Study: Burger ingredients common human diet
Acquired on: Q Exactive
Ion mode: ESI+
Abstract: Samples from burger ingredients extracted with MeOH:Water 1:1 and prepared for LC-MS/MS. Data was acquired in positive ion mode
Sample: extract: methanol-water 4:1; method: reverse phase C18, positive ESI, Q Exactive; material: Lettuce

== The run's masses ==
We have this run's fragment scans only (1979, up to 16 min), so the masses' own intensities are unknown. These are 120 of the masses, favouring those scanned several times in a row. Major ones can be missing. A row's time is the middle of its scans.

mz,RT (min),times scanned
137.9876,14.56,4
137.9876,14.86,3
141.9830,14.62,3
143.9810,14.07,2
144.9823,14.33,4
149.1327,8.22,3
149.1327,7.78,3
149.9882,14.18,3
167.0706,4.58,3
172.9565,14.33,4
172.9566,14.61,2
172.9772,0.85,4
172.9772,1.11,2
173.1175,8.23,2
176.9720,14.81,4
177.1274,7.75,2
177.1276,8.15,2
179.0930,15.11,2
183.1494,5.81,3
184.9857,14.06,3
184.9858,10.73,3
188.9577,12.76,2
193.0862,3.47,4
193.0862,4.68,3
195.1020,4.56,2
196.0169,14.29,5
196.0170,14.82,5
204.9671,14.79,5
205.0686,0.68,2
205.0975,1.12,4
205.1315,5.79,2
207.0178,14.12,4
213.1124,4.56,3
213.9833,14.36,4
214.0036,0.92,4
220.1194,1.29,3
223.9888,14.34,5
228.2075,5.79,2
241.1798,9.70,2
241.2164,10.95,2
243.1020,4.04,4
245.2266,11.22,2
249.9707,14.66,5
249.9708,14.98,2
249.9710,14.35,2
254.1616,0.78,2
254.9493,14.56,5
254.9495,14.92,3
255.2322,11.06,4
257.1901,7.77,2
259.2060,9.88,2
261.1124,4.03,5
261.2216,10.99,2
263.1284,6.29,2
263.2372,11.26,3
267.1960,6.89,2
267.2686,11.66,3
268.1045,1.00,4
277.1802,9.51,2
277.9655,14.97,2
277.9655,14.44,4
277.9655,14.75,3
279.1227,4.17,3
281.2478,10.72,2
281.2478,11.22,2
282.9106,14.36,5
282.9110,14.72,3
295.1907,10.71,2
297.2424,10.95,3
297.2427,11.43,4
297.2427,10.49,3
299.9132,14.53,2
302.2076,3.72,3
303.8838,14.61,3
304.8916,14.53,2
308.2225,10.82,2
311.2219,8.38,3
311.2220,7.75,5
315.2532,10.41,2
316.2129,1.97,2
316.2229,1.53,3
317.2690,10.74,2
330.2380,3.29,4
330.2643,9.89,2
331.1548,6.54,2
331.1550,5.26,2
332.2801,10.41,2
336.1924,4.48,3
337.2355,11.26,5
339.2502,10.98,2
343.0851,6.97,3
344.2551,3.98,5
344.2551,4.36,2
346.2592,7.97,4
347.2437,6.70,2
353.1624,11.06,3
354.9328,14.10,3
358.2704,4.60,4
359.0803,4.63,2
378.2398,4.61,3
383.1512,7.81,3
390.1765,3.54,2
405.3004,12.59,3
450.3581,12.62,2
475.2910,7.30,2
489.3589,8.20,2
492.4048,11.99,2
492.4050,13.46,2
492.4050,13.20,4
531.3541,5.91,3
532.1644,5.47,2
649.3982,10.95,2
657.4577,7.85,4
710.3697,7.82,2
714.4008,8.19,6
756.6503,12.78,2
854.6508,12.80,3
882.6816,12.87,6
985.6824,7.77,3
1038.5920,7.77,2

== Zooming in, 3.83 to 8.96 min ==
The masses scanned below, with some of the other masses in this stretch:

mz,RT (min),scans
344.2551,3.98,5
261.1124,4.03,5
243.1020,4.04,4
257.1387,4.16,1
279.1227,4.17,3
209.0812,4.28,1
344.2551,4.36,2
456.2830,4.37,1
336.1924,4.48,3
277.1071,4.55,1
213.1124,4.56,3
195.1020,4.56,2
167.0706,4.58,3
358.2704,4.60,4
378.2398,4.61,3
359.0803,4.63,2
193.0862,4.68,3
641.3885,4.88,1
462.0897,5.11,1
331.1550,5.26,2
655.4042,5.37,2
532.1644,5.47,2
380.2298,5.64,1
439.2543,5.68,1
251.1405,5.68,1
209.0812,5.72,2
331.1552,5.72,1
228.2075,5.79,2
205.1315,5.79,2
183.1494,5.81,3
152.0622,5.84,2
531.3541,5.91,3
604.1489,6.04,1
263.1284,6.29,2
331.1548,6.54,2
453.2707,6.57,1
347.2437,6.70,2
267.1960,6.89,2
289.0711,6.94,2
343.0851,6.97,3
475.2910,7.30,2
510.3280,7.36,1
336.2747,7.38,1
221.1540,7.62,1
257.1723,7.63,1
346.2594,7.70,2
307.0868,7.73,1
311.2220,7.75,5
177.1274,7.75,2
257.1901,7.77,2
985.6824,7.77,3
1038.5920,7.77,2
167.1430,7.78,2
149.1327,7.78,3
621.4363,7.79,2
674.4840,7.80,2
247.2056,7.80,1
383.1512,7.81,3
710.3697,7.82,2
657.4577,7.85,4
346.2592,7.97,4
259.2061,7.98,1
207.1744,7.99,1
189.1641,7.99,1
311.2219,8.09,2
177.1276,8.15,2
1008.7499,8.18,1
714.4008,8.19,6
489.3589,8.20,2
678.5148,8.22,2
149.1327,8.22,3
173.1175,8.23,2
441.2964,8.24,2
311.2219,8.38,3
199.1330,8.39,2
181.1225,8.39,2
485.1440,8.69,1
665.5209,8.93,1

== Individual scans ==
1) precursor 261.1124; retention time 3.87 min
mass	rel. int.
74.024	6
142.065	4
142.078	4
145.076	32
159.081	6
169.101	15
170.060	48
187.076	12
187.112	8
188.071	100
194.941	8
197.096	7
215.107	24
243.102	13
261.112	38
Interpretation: Ion formula C15H17O4+; adduct and structure open. Some main peaks are unassigned, so the spectrum may be mixed.

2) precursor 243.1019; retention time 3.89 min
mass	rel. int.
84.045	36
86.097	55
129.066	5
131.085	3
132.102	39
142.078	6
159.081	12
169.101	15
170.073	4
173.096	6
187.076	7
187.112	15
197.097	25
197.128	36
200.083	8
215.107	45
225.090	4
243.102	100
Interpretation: Losses from the precursor: CO to 215.107, CH2O2 to 197.097, C2H2O3 to 169.101. Fragments with one fitting formula: 169.101 C13H13+, 132.102 C6H14NO2+, 86.097 C5H12N+, 84.045 C4H6NO+. Commonly read as 86.097 (leucine or isoleucine immonium), 84.045 (glutamate or glutamine fragment), though other structures fit.

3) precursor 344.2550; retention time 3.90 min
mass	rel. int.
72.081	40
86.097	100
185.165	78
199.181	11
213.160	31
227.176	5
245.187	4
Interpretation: Tentatively Val-Leu-Ile, CCC(C)C(NC(=O)C(CC(C)C)NC(=O)C(N)C(C)C)C(=O)O or a related isomer (C17H33N3O4, [M+H]+).
Peak formulas, by exact mass:
- 72.081: C4H10N+
- 86.097: C5H12N+
- 185.165: C10H21N2O+ loss of C7H13NO3
- 199.181: C11H23N2O+ loss of C6H11NO3
- 213.160: C11H21N2O2+ loss of C6H13NO2
- 227.176: C12H23N2O2+ loss of C5H11NO2
- 245.187: C12H25N2O3+ loss of C5H9NO

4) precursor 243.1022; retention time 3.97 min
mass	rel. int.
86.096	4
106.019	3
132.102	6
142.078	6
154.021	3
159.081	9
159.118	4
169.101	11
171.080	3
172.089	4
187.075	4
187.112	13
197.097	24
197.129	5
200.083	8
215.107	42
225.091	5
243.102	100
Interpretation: Ion formula C15H15O3+; adduct and structure open.
Peak formulas, by exact mass:
- 142.078: C11H10+•
- 159.081: C11H11O+ loss of C4H4O2
- 169.101: C13H13+ loss of C2H2O3
- 187.075: C12H11O2+ loss of C3H4O
- 187.112: C13H15O+ loss of C2O2
- 197.097: C14H13O+ loss of CH2O2
- 200.083: C13H12O2+•
- 215.107: C14H15O2+ loss of CO
- 225.091: C15H13O2+ loss of H2O
- 243.102: C15H15O3+ precursor

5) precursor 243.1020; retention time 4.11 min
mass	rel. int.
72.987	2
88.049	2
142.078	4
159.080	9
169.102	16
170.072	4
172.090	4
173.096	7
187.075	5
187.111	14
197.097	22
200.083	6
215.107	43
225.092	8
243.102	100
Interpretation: Ion formula C15H15O3+; adduct and structure open.
Peak formulas, by exact mass:
- 159.080: C11H11O+ loss of C4H4O2
- 169.102: C13H13+ loss of C2H2O3
- 173.096: C12H13O+ loss of C3H2O2
- 187.075: C12H11O2+ loss of C3H4O
- 187.111: C13H15O+ loss of C2O2
- 197.097: C14H13O+ loss of CH2O2
- 200.083: C13H12O2+•
- 215.107: C14H15O2+ loss of CO
- 225.092: C15H13O2+ loss of H2O
- 243.102: C15H15O3+ precursor

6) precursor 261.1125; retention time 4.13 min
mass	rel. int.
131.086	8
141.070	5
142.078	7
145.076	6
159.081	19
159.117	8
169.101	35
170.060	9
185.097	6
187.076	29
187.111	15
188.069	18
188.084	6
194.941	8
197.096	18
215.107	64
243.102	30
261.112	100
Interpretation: Ion formula C15H17O4+; adduct and structure open.
Peak formulas, by exact mass:
- 131.086: C10H11+ loss of C5H6O4
- 141.070: C11H9+ loss of C4H8O4
- 142.078: C11H10+•
- 159.081: C11H11O+ loss of C4H6O3
- 159.117: C12H15+ loss of C3H2O4
- 169.101: C13H13+ loss of C2H4O4
- 185.097: C13H13O+ loss of C2H4O3
- 187.076: C12H11O2+ loss of C3H6O2
- 187.111: C13H15O+ loss of C2H2O3
- 197.096: C14H13O+ loss of CH2O2 + H2O
- 215.107: C14H15O2+ loss of CH2O2
- 243.102: C15H15O3+ loss of H2O
- 261.112: C15H17O4+ precursor

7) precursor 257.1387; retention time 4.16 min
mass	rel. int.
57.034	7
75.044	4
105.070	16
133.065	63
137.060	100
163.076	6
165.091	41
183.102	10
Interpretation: [M+H]+ of C13H20O5; best candidate, uncertain: 2-[4-(3-Hydroxypropyl)-2-methoxyphenoxy]-1,3-propanediol, COc1cc(CCCO)ccc1OC(CO)CO. Class: Phenol ethers.
Structure candidates for C13H20O5 [M+H]+, most likely first:
- 2-[4-(3-Hydroxypropyl)-2-methoxyphenoxy]-1,3-propanediol, COc1cc(CCCO)ccc1OC(CO)CO 0.65
- something else 0.35
Peak formulas, by exact mass:
- 57.034: C3H5O+
- 75.044: C3H7O2+ loss of C10H14O3
- 105.070: C8H9+ loss of C5H12O5
- 133.065: C9H9O+
- 137.060: C8H9O2+ loss of C5H12O3
- 163.076: C10H11O2+
- 165.091: C10H13O2+ loss of C3H8O3
- 183.102: C10H15O3+ loss of C3H6O2

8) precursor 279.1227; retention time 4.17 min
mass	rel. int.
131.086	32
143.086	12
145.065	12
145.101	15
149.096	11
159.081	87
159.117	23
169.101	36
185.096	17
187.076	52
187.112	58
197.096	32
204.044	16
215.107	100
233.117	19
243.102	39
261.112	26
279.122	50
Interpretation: Ion formula C15H19O5+; adduct and structure open.
Peak formulas, by exact mass:
- 131.086: C10H11+ loss of C5H8O5
- 143.086: C11H11+ loss of C4H8O5
- 145.065: C10H9O+ loss of C5H10O4
- 145.101: C11H13+ loss of C4H6O5
- 149.096: C10H13O+ loss of C5H6O4
- 159.081: C11H11O+ loss of C4H8O4
- 159.117: C12H15+ loss of C3H4O5
- 169.101: C13H13+ loss of C2H6O5
- 185.096: C13H13O+ loss of C2H6O4
- 187.076: C12H11O2+ loss of C3H8O3
- 187.112: C13H15O+ loss of C2H4O4
- 197.096: C14H13O+
- 215.107: C14H15O2+ loss of CH2O2 + H2O
- 233.117: C14H17O3+ loss of CH2O2
- 243.102: C15H15O3+ loss of 2 H2O
- 261.112: C15H17O4+ loss of H2O
- 279.122: C15H19O5+ precursor

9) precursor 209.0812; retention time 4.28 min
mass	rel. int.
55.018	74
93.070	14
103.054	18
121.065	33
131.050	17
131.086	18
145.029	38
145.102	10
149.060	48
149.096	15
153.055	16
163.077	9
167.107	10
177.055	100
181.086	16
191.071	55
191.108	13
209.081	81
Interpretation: Likely Sinapaldehyde, COc1cc(C=CC=O)cc(OC)c1O or a close isomer (C11H12O4, [M+H]+).
Structure candidates for C11H12O4 [M+H]+, most likely first:
- Sinapaldehyde, COc1cc(C=CC=O)cc(OC)c1O 0.47
- something else 0.53
Peak formulas, by exact mass:
- 55.018: C3H3O+ loss of C8H10O3
- 93.070: C7H9+ loss of C4H4O4
- 103.054: C8H7+ loss of C3H6O4
- 121.065: C8H9O+ loss of C3H4O3
- 131.050: C9H7O+ loss of C2H6O3
- 131.086: C10H11+ loss of CH2O4
- 145.029: C9H5O2+
- 149.060: C9H9O2+ loss of C2H4O2
- 153.055: C8H9O3+ loss of C3H4O
- 177.055: C10H9O3+ loss of CH4O
- 181.086: C10H13O3+ loss of CO
- 191.071: C11H11O3+ loss of H2O
- 209.081: C11H13O4+ precursor

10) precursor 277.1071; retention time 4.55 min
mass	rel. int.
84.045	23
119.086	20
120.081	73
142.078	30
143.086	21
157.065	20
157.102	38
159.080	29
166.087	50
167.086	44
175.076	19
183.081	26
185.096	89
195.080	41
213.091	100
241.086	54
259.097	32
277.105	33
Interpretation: Losses from the precursor: H2O to 259.097, 2 H2O to 241.086, CH2O2 + H2O to 213.091. Fragments with one fitting formula: 166.087 C9H12NO2+, 157.102 C12H13+, 143.086 C11H11+, 120.081 C8H10N+, 119.086 C9H11+, 84.045 C4H6NO+. Commonly read as 120.081 (phenylalanine immonium), 84.045 (glutamate or glutamine fragment), though other structures fit.

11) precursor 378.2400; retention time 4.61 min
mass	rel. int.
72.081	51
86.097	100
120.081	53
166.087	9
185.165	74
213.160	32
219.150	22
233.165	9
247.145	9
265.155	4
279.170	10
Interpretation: Ion C20H32N3O4+, likely [M+H]+ of C20H31N3O4; structure open. Class: Polypeptides.
Structure candidates for C20H31N3O4 [M+H]+, most likely first:
- Val-Leu-Phe, CC(C)CC(NC(=O)C(N)C(C)C)C(=O)NC(Cc1ccccc1)C(=O)O 0.19
- Val-Ile-Phe, CCC(C)C(NC(=O)C(N)C(C)C)C(=O)NC(Cc1ccccc1)C(=O)O 0.08
- something else 0.73
Peak formulas, by exact mass:
- 72.081: C4H10N+
- 86.097: C5H12N+
- 120.081: C8H10N+
- 166.087: C9H12NO2+
- 185.165: C10H21N2O+ loss of C10H11NO3
- 213.160: C11H21N2O2+ loss of C9H11NO2
- 219.150: C13H19N2O+ loss of C7H13NO3
- 233.165: C14H21N2O+ loss of C6H11NO3
- 247.145: C14H19N2O2+ loss of C6H13NO2
- 265.155: C14H21N2O3+ loss of C6H11NO
- 279.170: C15H23N2O3+ loss of C5H9NO

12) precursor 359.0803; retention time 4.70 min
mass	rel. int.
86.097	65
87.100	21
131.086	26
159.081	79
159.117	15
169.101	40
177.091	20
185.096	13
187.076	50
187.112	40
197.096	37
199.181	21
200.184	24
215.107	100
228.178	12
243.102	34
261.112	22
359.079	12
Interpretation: Fragments with one fitting formula: 169.101 C13H13+, 159.117 C12H15+, 131.086 C10H11+, 86.097 C5H12N+. Commonly read as 86.097 (leucine or isoleucine immonium), though other structures fit.

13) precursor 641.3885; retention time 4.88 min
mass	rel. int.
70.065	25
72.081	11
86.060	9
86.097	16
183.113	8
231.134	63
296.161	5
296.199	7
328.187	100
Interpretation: Tentative composition C30H53N6O9+. The call may need more than this one scan.
Peak formulas, by exact mass:
- 70.065: C4H8N+
- 72.081: C4H10N+
- 86.060: C4H8NO+
- 86.097: C5H12N+
- 183.113: C9H15N2O2+
- 231.134: C10H19N2O4+
- 296.161: C14H22N3O4+
- 328.187: C15H26N3O5+

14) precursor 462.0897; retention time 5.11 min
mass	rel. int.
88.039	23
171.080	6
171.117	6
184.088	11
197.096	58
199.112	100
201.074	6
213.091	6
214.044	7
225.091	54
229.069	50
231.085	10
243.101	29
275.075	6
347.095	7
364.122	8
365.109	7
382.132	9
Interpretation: Fragments with one fitting formula: 171.117 C13H15+, 171.080 C12H11O+, 88.039 C3H6NO2+.

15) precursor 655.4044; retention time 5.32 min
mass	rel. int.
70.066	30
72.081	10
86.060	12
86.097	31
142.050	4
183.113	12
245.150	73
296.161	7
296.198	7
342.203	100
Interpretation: Tentative composition C31H55N6O9+.
Peak formulas, by exact mass:
- 70.066: C4H8N+
- 72.081: C4H10N+
- 86.060: C4H8NO+
- 86.097: C5H12N+
- 142.050: C6H8NO3+
- 183.113: C9H15N2O2+
- 245.150: C11H21N2O4+
- 296.161: C14H22N3O4+
- 296.198: C15H26N3O3+
- 342.203: C16H28N3O5+

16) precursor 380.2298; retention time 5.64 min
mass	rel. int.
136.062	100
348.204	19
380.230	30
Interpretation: Candidate ion formulas, none certain: C18H30N5O4+, score 0.87. If right, neutral C18H29N5O4, [M+H]+. Under C18H30N5O4+: peaks explained: 348.204 C17H26N5O3+, 136.062 C5H6N5+. Losses from the precursor: CH4O to 348.204.

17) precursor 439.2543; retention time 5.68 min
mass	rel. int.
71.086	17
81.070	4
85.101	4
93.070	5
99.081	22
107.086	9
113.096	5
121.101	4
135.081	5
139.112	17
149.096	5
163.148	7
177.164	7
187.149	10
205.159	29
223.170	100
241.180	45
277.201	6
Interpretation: Ion C20H39O10+, likely [M+H]+ of C20H38O10; structure open.
Peak formulas, by exact mass:
- 71.086: C5H11+
- 81.070: C6H9+
- 85.101: C6H13+
- 93.070: C7H9+
- 99.081: C6H11O+
- 107.086: C8H11+
- 113.096: C7H13O+
- 121.101: C9H13+
- 135.081: C9H11O+
- 139.112: C9H15O+
- 149.096: C10H13O+
- 163.148: C12H19+
- 177.164: C13H21+
- 187.149: C14H19+
- 205.159: C14H21O+
- 223.170: C14H23O2+
- 241.180: C14H25O3+ loss of C6H14O7
- 277.201: C14H29O5+ loss of C6H10O5

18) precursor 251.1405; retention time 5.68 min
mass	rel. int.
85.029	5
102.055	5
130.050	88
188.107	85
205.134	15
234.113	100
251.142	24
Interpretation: Losses from the precursor: CH2O2 to 205.134. Fragments with one fitting formula: 130.050 C5H8NO3+.

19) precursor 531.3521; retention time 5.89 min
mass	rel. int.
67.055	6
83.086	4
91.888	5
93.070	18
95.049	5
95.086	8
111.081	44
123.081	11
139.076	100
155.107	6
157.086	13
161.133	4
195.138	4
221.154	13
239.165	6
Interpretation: Candidate ion formulas, none certain: C28H51O9+, score 0.17. Fragments with one fitting formula: 157.086 C8H13O3+, 139.076 C8H11O2+, 123.081 C8H11O+, 111.081 C7H11O+, 95.086 C7H11+, 95.049 C6H7O+, 93.070 C7H9+, 67.055 C5H7+.

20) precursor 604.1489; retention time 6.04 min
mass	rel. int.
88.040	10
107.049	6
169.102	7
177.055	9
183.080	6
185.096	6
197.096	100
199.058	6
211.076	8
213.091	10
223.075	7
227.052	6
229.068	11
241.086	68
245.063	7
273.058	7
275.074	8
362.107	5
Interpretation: Fragments with one fitting formula: 107.049 C7H7O+, 88.040 C3H6NO2+.

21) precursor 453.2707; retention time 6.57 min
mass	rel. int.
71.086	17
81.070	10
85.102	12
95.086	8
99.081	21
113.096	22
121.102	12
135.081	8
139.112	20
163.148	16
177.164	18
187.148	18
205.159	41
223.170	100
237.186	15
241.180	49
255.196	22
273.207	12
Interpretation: Ion C21H41O10+, likely [M+H]+ of C21H40O10; structure open.
Peak formulas, by exact mass:
- 71.086: C5H11+
- 81.070: C6H9+
- 85.102: C6H13+
- 95.086: C7H11+
- 99.081: C6H11O+
- 113.096: C7H13O+
- 121.102: C9H13+
- 135.081: C9H11O+
- 139.112: C9H15O+
- 163.148: C12H19+
- 177.164: C13H21+
- 187.148: C14H19+
- 205.159: C14H21O+
- 223.170: C14H23O2+
- 237.186: C15H25O2+
- 241.180: C14H25O3+
- 255.196: C15H27O3+ loss of C6H14O7
- 273.207: C15H29O4+ loss of C6H12O6

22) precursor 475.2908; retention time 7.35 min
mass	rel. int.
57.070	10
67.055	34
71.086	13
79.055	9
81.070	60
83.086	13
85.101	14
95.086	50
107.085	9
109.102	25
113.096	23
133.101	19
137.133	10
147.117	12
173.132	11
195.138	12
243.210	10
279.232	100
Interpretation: Candidate ion formulas, none certain: C24H43O9+, score 0.86. If right, neutral C24H42O9, [M+H]+. Under C24H43O9+: fragment formulas: 279.232 C18H31O2+, 243.210 C18H27+, 195.138 C12H19O2+, 173.132 C13H17+, 147.117 C11H15+, 137.133 C10H17+, 133.101 C10H13+, 113.096 C7H13O+, 109.102 C8H13+, 107.085 C8H11+, 95.086 C7H11+, 85.101 C6H13+, 83.086 C6H11+, 81.070 C6H9+, 79.055 C6H7+, 71.086 C5H11+, 67.055 C5H7+, 57.070 C4H9+.

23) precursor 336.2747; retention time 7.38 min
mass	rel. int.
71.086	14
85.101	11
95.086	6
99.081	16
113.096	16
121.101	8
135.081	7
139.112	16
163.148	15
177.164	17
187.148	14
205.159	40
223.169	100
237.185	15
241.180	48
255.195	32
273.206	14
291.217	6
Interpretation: Ion C17H38NO5+, likely [M+NH4]+ of C17H34O5; structure open.
Peak formulas, by exact mass:
- 71.086: C5H11+
- 85.101: C6H13+
- 95.086: C7H11+
- 99.081: C6H11O+
- 113.096: C7H13O+
- 121.101: C9H13+
- 135.081: C9H11O+
- 139.112: C9H15O+
- 163.148: C12H19+
- 177.164: C13H21+
- 205.159: C14H21O+
- 223.169: C14H23O2+
- 237.185: C15H25O2+
- 241.180: C14H25O3+
- 255.195: C15H27O3+
- 273.206: C15H29O4+
- 291.217: C15H31O5+ loss of C2H7N

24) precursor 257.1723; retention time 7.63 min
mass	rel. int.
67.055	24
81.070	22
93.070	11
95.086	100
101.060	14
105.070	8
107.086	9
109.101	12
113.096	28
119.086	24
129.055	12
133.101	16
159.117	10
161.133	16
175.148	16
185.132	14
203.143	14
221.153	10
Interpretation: Candidate ion formulas, none certain: C12H26NaO4+, score 0.21.

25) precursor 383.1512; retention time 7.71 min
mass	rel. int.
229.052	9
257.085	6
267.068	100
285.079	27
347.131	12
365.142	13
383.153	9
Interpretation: Candidate ion formulas, none certain: C21H24N2O3P+, score 0.18. Losses from the precursor: H2O to 365.142, 2 H2O to 347.131.

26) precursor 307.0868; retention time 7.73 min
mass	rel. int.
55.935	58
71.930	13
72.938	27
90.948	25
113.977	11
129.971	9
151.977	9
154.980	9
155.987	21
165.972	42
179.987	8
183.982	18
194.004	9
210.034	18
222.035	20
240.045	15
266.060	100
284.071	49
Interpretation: Probably not a sample metabolite as such: iron adduct ion, FeC14H21NO3+.

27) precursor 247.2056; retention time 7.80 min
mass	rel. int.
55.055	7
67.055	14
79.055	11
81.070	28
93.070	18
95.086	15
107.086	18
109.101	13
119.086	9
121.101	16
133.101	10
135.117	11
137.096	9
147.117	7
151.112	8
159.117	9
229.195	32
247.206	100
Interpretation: A weak lead: FA 17:3, C17H28O2, [M+H-H2O]+.
Peak formulas, by exact mass:
- 55.055: C4H7+ loss of C13H20O
- 67.055: C5H7+ loss of C12H20O
- 79.055: C6H7+ loss of C11H20O
- 81.070: C6H9+ loss of C11H18O
- 93.070: C7H9+ loss of C10H18O
- 95.086: C7H11+ loss of C10H16O
- 107.086: C8H11+ loss of C9H16O
- 109.101: C8H13+ loss of C9H14O
- 119.086: C9H11+ loss of C8H16O
- 121.101: C9H13+ loss of C8H14O
- 133.101: C10H13+ loss of C7H14O
- 135.117: C10H15+ loss of C7H12O
- 137.096: C9H13O+ loss of C8H14
- 147.117: C11H15+ loss of C6H12O
- 151.112: C10H15O+ loss of C7H12
- 159.117: C12H15+ loss of C5H12O
- 229.195: C17H25+ loss of H2O
- 247.206: C17H27O+ precursor

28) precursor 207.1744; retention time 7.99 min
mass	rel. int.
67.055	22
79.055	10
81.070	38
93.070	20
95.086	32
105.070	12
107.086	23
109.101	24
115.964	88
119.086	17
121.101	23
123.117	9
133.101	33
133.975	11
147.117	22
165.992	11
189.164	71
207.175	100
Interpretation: Ion C14H23O+, likely [M+H]+ of C14H22O; structure open.
Peak formulas, by exact mass:
- 67.055: C5H7+ loss of C9H16O
- 79.055: C6H7+ loss of C8H16O
- 81.070: C6H9+ loss of C8H14O
- 93.070: C7H9+ loss of C7H14O
- 95.086: C7H11+ loss of C7H12O
- 105.070: C8H9+ loss of C6H14O
- 107.086: C8H11+ loss of C6H12O
- 109.101: C8H13+ loss of C6H10O
- 119.086: C9H11+ loss of C5H12O
- 121.101: C9H13+ loss of C5H10O
- 123.117: C9H15+ loss of C5H8O
- 133.101: C10H13+ loss of C4H10O
- 147.117: C11H15+ loss of C3H8O
- 189.164: C14H21+ loss of H2O
- 207.175: C14H23O+ precursor

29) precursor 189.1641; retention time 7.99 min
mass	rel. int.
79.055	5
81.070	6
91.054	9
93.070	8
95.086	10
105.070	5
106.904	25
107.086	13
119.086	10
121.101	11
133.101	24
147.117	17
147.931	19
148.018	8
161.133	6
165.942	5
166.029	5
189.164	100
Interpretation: Comes out with scan 28, and together they fit one molecule, C14H22O, as [M+H]+ there and [M+H-H2O]+ here. That would make the ion C14H21+.
Peak formulas, by exact mass:
- 79.055: C6H7+ loss of C8H14
- 81.070: C6H9+ loss of C8H12
- 91.054: C7H7+ loss of C7H14
- 93.070: C7H9+ loss of C7H12
- 95.086: C7H11+ loss of C7H10
- 105.070: C8H9+ loss of C6H12
- 107.086: C8H11+ loss of C6H10
- 119.086: C9H11+ loss of C5H10
- 121.101: C9H13+ loss of C5H8
- 133.101: C10H13+ loss of C4H8
- 147.117: C11H15+ loss of C3H6
- 161.133: C12H17+ loss of C2H4
- 189.164: C14H21+ precursor

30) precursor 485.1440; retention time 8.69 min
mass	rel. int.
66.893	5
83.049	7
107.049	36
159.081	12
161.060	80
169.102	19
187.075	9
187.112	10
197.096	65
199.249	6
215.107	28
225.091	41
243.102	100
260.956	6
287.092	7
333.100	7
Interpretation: [M+H]+ of C25H24O10; best candidate, uncertain: 11beta,13-dihydrolactucopicrin 15-oxalate, CC1=C2C(=O)C=C(COC(=O)C(=O)O)C2C2OC(=O)C(C)C2C(OC(=O)Cc2ccc(O)cc2)C1. Class: Carboxylic acids and derivatives.
Structure candidates for C25H24O10 [M+H]+, most likely first:
- 11beta,13-dihydrolactucopicrin 15-oxalate, CC1=C2C(=O)C=C(COC(=O)C(=O)O)C2C2OC(=O)C(C)C2C(OC(=O)Cc2ccc(O)cc2)C1 0.64
- something else 0.36
Peak formulas, by exact mass:
- 83.049: C5H7O+
- 107.049: C7H7O+
- 159.081: C11H11O+
- 161.060: C10H9O2+
- 169.102: C13H13+
- 187.075: C12H11O2+
- 187.112: C13H15O+
- 197.096: C14H13O+
- 215.107: C14H15O2+
- 225.091: C15H13O2+
- 243.102: C15H15O3+
- 287.092: C16H15O5+ loss of C9H10O5

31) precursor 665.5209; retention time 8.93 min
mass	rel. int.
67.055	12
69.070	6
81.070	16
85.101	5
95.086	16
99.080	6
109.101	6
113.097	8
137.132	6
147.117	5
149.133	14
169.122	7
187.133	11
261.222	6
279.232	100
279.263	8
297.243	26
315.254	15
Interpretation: Ion C36H73O10+, likely [2M+H]+ of C18H36O5; structure open. Another ion of the same compound would help confirm this.
Peak formulas, by exact mass:
- 67.055: C5H7+
- 69.070: C5H9+
- 81.070: C6H9+
- 85.101: C6H13+
- 95.086: C7H11+
- 99.080: C6H11O+
- 109.101: C8H13+
- 113.097: C7H13O+
- 137.132: C10H17+
- 147.117: C11H15+
- 149.133: C11H17+
- 169.122: C10H17O2+
- 187.133: C10H19O3+
- 261.222: C18H29O+
- 279.232: C18H31O2+
- 297.243: C18H33O3+
- 315.254: C18H35O4+

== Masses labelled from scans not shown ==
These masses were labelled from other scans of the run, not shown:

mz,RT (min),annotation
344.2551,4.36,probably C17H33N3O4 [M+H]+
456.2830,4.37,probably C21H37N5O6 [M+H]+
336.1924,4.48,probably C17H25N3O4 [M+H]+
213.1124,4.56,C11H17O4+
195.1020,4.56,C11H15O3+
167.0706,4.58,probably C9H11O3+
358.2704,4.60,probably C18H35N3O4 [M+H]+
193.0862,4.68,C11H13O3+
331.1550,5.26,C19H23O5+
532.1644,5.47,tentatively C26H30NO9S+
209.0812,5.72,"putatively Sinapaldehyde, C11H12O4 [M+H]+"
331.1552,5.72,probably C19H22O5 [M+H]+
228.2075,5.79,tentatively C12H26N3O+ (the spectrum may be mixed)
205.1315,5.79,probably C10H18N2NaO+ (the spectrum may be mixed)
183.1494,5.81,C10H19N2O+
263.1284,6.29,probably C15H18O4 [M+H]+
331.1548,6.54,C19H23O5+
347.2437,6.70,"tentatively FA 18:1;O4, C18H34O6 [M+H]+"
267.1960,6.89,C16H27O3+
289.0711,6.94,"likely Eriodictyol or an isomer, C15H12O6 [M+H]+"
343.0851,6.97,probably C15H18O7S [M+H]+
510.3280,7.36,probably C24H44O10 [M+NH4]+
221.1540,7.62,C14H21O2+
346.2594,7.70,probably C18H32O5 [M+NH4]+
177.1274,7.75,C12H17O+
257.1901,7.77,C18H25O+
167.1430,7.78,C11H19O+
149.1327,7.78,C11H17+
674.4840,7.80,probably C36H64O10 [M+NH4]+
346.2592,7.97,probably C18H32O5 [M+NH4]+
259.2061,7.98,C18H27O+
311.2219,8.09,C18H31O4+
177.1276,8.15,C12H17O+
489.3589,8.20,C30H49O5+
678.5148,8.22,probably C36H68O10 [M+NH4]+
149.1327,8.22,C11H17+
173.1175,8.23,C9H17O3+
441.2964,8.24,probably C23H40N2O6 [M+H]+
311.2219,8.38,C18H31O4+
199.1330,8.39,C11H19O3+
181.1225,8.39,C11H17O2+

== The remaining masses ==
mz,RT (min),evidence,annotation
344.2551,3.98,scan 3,"tentatively Val-Leu-Ile or an isomer, C17H33N3O4 [M+H]+"
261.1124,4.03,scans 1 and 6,probably C15H17O4+ (the spectrum may be mixed)
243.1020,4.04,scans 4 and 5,C15H15O3+
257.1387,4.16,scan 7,"tentatively 2-[4-(3-Hydroxypropyl)-2-methoxyphenoxy]-1,3-propanediol, C13H20O5 [M+H]+"
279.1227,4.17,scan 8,C15H19O5+
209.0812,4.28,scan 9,"likely Sinapaldehyde or an isomer, C11H12O4 [M+H]+"
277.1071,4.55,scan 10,unknown
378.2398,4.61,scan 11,probably C20H31N3O4 [M+H]+
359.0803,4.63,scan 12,unknown
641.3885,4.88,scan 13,tentatively C30H53N6O9+
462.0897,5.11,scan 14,unknown
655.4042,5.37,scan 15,tentatively C31H55N6O9+
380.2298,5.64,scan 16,unknown
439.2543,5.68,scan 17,probably C20H38O10 [M+H]+
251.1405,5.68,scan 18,unknown
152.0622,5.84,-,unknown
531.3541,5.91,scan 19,unknown
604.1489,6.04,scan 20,unknown
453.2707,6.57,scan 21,probably C21H40O10 [M+H]+
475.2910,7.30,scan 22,unknown
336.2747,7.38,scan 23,probably C17H34O5 [M+NH4]+
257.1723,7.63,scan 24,unknown
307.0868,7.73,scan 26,probably an iron adduct ion
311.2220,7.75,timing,probably [M+H-H2O]+ of the molecule that gives 346.2594 (C18H32O5)
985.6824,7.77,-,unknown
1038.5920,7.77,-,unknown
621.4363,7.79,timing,probably [M+H-2H2O]+ of the molecule that gives 674.4840 (C36H64O10)
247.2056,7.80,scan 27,"tentatively FA 17:3, C17H28O2 [M+H-H2O]+"
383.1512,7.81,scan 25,unknown
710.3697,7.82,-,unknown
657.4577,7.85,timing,probably [M+H]+ of the molecule that gives 674.4840 (C36H64O10)
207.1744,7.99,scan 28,probably C14H22O [M+H]+
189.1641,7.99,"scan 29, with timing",probably [M+H-H2O]+ of the molecule that gives 207.1744 (C14H22O)
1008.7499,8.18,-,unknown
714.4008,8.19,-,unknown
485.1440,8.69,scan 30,"tentatively 11beta,13-dihydrolactucopicrin 15-oxalate, C25H24O10 [M+H]+"
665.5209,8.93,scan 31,probably C18H36O5 [2M+H]+

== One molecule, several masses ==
- At 7.70 min, 2 masses probably come from one molecule, C18H32O5: 346.2594 [M+NH4]+ and 311.2220 [M+H-H2O]+.
- At 7.80 min, 3 masses probably come from one molecule, C36H64O10: 674.4840 [M+NH4]+, 657.4577 [M+H]+ and 621.4363 [M+H-2H2O]+.
- At 7.99 min, 2 masses probably come from one molecule, C14H22O: 207.1744 [M+H]+ and 189.1641 [M+H-H2O]+.